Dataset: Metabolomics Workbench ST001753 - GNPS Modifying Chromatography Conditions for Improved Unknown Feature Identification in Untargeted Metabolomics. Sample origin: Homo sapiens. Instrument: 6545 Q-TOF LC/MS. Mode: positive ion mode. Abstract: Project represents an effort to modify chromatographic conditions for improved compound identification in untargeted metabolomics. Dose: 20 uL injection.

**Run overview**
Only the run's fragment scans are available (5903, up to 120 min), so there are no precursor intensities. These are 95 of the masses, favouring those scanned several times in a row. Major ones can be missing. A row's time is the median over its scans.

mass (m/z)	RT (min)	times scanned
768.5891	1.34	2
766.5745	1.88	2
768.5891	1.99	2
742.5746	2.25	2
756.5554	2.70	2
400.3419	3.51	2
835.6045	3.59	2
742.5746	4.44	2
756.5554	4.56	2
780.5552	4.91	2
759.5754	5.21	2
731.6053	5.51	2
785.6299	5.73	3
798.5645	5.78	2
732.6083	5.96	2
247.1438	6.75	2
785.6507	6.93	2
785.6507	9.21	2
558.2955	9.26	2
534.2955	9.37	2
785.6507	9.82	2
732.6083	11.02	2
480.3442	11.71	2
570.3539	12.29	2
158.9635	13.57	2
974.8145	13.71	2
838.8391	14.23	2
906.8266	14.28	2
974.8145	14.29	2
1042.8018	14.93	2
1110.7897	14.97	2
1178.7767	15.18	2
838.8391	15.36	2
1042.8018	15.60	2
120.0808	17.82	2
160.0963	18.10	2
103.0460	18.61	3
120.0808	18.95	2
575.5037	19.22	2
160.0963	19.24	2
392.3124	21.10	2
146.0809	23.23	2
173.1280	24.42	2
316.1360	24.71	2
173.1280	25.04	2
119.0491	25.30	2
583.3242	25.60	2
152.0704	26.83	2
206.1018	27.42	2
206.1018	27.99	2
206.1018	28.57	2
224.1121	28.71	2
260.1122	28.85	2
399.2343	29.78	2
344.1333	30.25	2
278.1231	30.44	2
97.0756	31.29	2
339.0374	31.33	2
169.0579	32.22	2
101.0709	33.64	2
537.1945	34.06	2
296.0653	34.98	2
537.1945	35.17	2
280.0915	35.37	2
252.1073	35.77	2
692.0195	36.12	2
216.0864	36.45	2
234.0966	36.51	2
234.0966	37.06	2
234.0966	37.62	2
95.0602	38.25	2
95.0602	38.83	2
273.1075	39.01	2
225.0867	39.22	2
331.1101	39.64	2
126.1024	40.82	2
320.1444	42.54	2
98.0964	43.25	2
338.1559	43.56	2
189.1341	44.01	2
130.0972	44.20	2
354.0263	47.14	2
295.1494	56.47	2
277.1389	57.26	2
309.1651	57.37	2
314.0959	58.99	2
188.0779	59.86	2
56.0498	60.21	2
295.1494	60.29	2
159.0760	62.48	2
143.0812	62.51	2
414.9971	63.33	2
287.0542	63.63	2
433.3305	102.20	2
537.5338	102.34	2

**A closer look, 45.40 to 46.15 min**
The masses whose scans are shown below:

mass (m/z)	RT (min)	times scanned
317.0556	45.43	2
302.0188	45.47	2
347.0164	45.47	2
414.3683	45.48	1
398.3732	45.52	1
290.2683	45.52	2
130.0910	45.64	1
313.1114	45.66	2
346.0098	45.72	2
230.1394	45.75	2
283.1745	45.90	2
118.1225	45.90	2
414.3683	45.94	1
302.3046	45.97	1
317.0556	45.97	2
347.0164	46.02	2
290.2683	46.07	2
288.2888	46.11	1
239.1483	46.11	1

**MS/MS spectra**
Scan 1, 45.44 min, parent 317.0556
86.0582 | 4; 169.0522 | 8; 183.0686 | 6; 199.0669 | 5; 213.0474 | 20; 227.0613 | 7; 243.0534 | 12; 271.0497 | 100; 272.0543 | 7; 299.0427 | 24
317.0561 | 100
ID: Mass differences fit CH2O2 to 271.0497. Tentative formulas, best first: C10H13N4O6S+, score 0.13.

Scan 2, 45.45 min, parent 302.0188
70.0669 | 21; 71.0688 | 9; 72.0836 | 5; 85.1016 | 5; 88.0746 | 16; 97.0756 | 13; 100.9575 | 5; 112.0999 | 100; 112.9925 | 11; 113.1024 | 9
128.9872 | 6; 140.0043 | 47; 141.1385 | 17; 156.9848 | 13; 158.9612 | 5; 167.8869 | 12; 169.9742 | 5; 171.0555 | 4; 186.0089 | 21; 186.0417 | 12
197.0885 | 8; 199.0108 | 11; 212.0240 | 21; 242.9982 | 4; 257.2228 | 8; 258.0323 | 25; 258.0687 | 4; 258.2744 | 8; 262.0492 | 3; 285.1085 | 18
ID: Fragments with one fitting formula: 97.0756 C5H9N2+, 88.0746 C4H10NO+.

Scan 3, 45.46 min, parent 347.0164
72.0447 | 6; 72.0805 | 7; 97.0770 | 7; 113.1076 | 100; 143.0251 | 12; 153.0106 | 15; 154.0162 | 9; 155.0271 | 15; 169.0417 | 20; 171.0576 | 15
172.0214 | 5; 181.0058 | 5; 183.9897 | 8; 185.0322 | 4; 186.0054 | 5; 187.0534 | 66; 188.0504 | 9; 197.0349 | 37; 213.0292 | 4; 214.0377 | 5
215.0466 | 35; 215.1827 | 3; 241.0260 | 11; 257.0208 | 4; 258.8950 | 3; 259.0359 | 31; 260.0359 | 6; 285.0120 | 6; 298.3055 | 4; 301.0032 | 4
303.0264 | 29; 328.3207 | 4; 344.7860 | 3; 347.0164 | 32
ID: Mass differences fit CO2 to 303.0264. Fragments with one fitting formula: 113.1076 C6H13N2+, 97.0770 C5H9N2+, 72.0805 C4H10N+, 72.0447 C3H6NO+.

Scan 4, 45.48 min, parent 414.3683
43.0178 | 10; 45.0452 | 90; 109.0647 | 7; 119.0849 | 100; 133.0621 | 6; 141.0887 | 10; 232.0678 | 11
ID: Tentative formulas, best first: C23H48N3O3+, score 0.63. If right, neutral C23H47N3O3, [M+H]+. If C23H48N3O3+: assigned ions: 119.0849 C9H11+, 109.0647 C7H9O+, 43.0178 C2H3O+.

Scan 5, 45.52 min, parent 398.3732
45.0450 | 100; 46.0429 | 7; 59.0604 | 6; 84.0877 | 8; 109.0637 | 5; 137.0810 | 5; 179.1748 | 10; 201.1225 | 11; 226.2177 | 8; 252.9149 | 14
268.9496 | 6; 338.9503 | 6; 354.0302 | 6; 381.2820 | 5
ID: Fragments with one fitting formula: 59.0604 C2H7N2+. Tentative formulas, best first: C23H48N3O2+, score 0.11.

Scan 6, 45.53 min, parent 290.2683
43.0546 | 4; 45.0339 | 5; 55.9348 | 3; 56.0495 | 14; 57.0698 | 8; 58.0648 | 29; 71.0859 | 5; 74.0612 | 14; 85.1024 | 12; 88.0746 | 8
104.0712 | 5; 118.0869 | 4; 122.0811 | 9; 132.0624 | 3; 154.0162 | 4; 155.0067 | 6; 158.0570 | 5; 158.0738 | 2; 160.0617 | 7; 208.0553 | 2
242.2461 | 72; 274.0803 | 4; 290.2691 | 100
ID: Tentatively N,N-bis(2-hydroxyethyl)dodecan-1-amine oxide, CCCCCCCCCCCC[N+]([O-])(CCO)CCO or a related isomer (C16H35NO3, [M+H]+). Estimated probability 0.50. Likely class: Organonitrogen compounds.
Possible structures for C16H35NO3 [M+H]+ (probability):
  N,N-bis(2-hydroxyethyl)dodecan-1-amine oxide, CCCCCCCCCCCC[N+]([O-])(CCO)CCO, p=29%
  something else, p=71%
Annotated peaks:
  43.0546 C3H7+
  45.0339 C2H5O+
  56.0495 C3H6N+
  57.0698 C4H9+
  58.0648 C3H8N+
  71.0859 C5H11+
  74.0612 C3H8NO+
  88.0746 C4H10NO+
  104.0712 C4H10NO2+ (loss of C12H26O)
  118.0869 C5H12NO2+ (loss of C11H24O)
  122.0811 C4H12NO3+ (loss of C12H24)
  242.2461 C15H32NO+ (loss of CH4O2)
  290.2691 C16H36NO3+ precursor

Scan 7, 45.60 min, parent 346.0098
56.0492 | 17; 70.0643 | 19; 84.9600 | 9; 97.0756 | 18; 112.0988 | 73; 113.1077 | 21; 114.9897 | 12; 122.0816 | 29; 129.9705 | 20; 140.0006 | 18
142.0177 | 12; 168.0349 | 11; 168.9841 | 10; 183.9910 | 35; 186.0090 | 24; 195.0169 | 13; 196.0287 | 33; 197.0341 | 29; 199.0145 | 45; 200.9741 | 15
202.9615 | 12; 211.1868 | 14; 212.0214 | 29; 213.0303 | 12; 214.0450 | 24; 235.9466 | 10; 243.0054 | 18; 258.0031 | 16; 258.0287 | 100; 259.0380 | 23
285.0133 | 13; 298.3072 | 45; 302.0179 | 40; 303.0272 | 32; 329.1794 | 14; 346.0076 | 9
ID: Fragments with one fitting formula: 122.0816 C4H12NO3+, 113.1077 C6H13N2+, 97.0756 C5H9N2+, 70.0643 C4H8N+, 56.0492 C3H6N+.

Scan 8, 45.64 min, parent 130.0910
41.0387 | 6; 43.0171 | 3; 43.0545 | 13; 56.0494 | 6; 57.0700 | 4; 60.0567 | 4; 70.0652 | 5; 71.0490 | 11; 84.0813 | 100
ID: Unassigned.

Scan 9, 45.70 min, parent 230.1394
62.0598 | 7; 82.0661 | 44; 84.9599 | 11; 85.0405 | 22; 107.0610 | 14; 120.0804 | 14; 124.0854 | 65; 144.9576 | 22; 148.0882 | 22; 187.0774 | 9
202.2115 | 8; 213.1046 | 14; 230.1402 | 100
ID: Ion formula C12H16N5+; adduct and structure open. A better scan would help confirm this.

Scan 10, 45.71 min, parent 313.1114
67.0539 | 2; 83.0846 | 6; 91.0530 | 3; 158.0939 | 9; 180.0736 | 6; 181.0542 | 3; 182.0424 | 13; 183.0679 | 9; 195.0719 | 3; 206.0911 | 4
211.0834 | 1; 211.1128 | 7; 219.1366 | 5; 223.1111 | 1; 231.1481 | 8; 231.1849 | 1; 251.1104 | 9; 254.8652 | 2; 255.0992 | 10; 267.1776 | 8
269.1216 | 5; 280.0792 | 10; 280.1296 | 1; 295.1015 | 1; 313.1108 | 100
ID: Mass differences fit CO2 to 269.1216. Fragments with one fitting formula: 83.0846 C6H11+, 67.0539 C5H7+.

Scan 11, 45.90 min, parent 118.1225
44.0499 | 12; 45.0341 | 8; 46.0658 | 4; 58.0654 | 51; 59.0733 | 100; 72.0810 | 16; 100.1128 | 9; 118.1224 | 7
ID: Likely N,N-Diethylethanolamine, CCN(CC)CCO (C6H15NO, [M+H]+). Estimated probability 0.80. Likely class: Organonitrogen compounds.
Possible structures for C6H15NO [M+H]+ (probability):
  N,N-Diethylethanolamine, CCN(CC)CCO, p=80%
  something else, p=20%
Annotated peaks:
  44.0499 C2H6N+ (loss of C4H10O)
  45.0341 C2H5O+ (loss of C4H11N)
  58.0654 C3H8N+ (loss of C3H8O)
  72.0810 C4H10N+ (loss of C2H6O)
  100.1128 C6H14N+ (loss of H2O)
  118.1224 C6H16NO+ precursor

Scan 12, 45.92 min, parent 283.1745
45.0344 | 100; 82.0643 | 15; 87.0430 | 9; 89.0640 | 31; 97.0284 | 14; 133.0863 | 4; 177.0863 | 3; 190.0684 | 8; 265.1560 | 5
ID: [M+H]+ of C12H26O7; best candidate, uncertain: Hexaethylene glycol, OCCOCCOCCOCCOCCOCCO. Estimated probability 0.67. Likely class: Organooxygen compounds.
Possible structures for C12H26O7 [M+H]+ (probability):
  Hexaethylene glycol, OCCOCCOCCOCCOCCOCCO, p=67%
  something else, p=33%
Annotated peaks:
  45.0344 C2H5O+
  87.0430 C4H7O2+
  97.0284 C5H5O2+

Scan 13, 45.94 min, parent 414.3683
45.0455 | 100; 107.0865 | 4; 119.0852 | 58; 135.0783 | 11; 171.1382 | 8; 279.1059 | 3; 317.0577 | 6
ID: Tentative formulas, best first: C23H48N3O3+, score 0.60. If right, neutral C23H47N3O3, [M+H]+. If C23H48N3O3+: assigned ions: 171.1382 C10H19O2+, 119.0852 C9H11+.

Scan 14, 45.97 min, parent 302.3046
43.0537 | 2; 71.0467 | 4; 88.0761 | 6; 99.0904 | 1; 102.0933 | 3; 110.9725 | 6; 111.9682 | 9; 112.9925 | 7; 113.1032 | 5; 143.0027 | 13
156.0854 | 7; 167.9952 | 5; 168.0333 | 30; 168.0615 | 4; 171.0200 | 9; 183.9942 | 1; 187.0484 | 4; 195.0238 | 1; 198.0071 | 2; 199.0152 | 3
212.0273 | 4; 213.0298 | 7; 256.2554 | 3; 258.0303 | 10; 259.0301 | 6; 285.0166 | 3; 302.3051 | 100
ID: Ion formula probably C18H40NO2+.

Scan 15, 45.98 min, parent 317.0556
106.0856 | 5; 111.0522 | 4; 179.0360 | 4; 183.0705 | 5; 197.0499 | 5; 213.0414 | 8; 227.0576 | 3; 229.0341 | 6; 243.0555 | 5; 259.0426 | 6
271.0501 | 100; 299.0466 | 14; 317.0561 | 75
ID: Mass differences fit H2O to 299.0466, CH2O2 to 271.0501. Fragments with one fitting formula: 106.0856 C4H12NO2+. Tentative formulas, best first: C10H13N4O6S+, score 0.15.

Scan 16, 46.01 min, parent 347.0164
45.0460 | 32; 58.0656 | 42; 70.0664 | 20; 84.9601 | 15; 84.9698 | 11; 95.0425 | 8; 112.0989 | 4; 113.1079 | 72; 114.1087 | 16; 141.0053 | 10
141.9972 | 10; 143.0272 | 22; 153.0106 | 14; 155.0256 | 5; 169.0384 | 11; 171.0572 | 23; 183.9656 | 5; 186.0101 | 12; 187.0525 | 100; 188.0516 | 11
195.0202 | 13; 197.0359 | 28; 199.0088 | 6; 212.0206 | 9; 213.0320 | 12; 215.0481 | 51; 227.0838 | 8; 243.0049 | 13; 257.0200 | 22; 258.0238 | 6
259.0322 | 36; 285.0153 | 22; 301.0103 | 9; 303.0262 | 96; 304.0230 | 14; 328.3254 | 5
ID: Mass differences fit CO2 to 303.0262. Fragments with one fitting formula: 113.1079 C6H13N2+, 58.0656 C3H8N+.

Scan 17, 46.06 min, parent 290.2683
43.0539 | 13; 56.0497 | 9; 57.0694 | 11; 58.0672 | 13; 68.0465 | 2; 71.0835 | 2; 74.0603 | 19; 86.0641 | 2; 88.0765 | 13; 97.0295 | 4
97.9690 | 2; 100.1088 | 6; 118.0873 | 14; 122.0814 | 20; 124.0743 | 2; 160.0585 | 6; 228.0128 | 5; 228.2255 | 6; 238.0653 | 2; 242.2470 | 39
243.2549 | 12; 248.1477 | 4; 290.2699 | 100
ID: Tentatively N,N-bis(2-hydroxyethyl)dodecan-1-amine oxide, CCCCCCCCCCCC[N+]([O-])(CCO)CCO or a related isomer (C16H35NO3, [M+H]+). Estimated probability 0.51. Likely class: Organonitrogen compounds.
Possible structures for C16H35NO3 [M+H]+ (probability):
  N,N-bis(2-hydroxyethyl)dodecan-1-amine oxide, CCCCCCCCCCCC[N+]([O-])(CCO)CCO, p=30%
  something else, p=70%
Annotated peaks:
  43.0539 C3H7+
  56.0497 C3H6N+
  57.0694 C4H9+
  74.0603 C3H8NO+
  88.0765 C4H10NO+
  118.0873 C5H12NO2+ (loss of C11H24O)
  122.0814 C4H12NO3+ (loss of C12H24)
  242.2470 C15H32NO+ (loss of CH4O2)
  290.2699 C16H36NO3+ precursor

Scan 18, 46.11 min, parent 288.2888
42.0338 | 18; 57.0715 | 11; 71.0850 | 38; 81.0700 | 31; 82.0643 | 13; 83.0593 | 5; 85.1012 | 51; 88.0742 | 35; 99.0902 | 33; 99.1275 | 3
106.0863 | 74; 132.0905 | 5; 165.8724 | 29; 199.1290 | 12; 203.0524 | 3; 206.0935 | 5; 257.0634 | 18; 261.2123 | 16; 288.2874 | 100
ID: Ion formula C17H38NO2+; adduct and structure open. Estimated probability 0.94.
Possible structures for C17H34O2 [M+NH4]+ (probability):
  Methyl hexadecanoate, CCCCCCCCCCCCCCCC(=O)OC, p=29%
  FA 17:0, CCCCCCCCCCCCCCCCC(=O)O, p=9%
  something else, p=62%
Annotated peaks:
  42.0338 C2H4N+
  71.0850 C5H11+
  81.0700 C6H9+
  82.0643 C5H8N+
  85.1012 C6H13+
  106.0863 C4H12NO2+ (loss of C13H26)
  288.2874 C17H38NO2+ precursor

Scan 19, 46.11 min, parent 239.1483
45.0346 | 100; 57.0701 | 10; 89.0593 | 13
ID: Ion C10H23O6+, likely [M+H]+ of C10H22O6; structure open. Estimated probability 0.79.
Possible structures for C10H22O6 [M+H]+ (probability):
  pentaethylene glycol, OCCOCCOCCOCCOCCO, p=42%
  something else, p=58%
Annotated peaks:
  45.0346 C2H5O+ (loss of C8H18O5)
  57.0701 C4H9+ (loss of C6H14O6)
  89.0593 C4H9O2+ (loss of C6H14O4)

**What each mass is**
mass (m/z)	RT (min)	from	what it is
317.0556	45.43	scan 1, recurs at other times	unknown (perhaps background, or a peak's tail)
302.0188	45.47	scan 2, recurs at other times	unknown (perhaps background, or a peak's tail)
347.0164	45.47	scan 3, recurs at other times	unknown (perhaps background, or a peak's tail)
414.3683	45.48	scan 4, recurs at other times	unknown (perhaps background, or a peak's tail)
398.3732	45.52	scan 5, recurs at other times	unknown (perhaps background, or a peak's tail)
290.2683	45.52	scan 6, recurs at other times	tentatively N,N-bis(2-hydroxyethyl)dodecan-1-amine oxide or an isomer, C16H35NO3 [M+H]+, usually a lab contaminant (perhaps background, or a peak's tail)
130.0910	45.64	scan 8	unknown
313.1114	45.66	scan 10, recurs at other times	unknown (perhaps background, or a peak's tail)
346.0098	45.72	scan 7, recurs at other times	unknown (perhaps background, or a peak's tail)
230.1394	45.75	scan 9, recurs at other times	probably C12H16N5+ (perhaps background, or a peak's tail)
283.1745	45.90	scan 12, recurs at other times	tentatively Hexaethylene glycol, C12H26O7 [M+H]+, usually a lab contaminant (perhaps background, or a peak's tail)
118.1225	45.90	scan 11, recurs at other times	likely N,N-Diethylethanolamine, C6H15NO [M+H]+, usually a lab contaminant (perhaps background, or a peak's tail)
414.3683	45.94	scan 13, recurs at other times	unknown (perhaps background, or a peak's tail)
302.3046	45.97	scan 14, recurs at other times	tentatively C18H40NO2+ (perhaps background, or a peak's tail)
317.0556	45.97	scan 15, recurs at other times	unknown (perhaps background, or a peak's tail)
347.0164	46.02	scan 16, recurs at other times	unknown (perhaps background, or a peak's tail)
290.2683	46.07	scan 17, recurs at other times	tentatively N,N-bis(2-hydroxyethyl)dodecan-1-amine oxide or an isomer, C16H35NO3 [M+H]+, usually a lab contaminant (perhaps background, or a peak's tail)
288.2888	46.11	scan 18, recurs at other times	C17H38NO2+ (perhaps background, or a peak's tail)
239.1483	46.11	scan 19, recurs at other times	probably C10H22O6 [M+H]+ (perhaps background, or a peak's tail)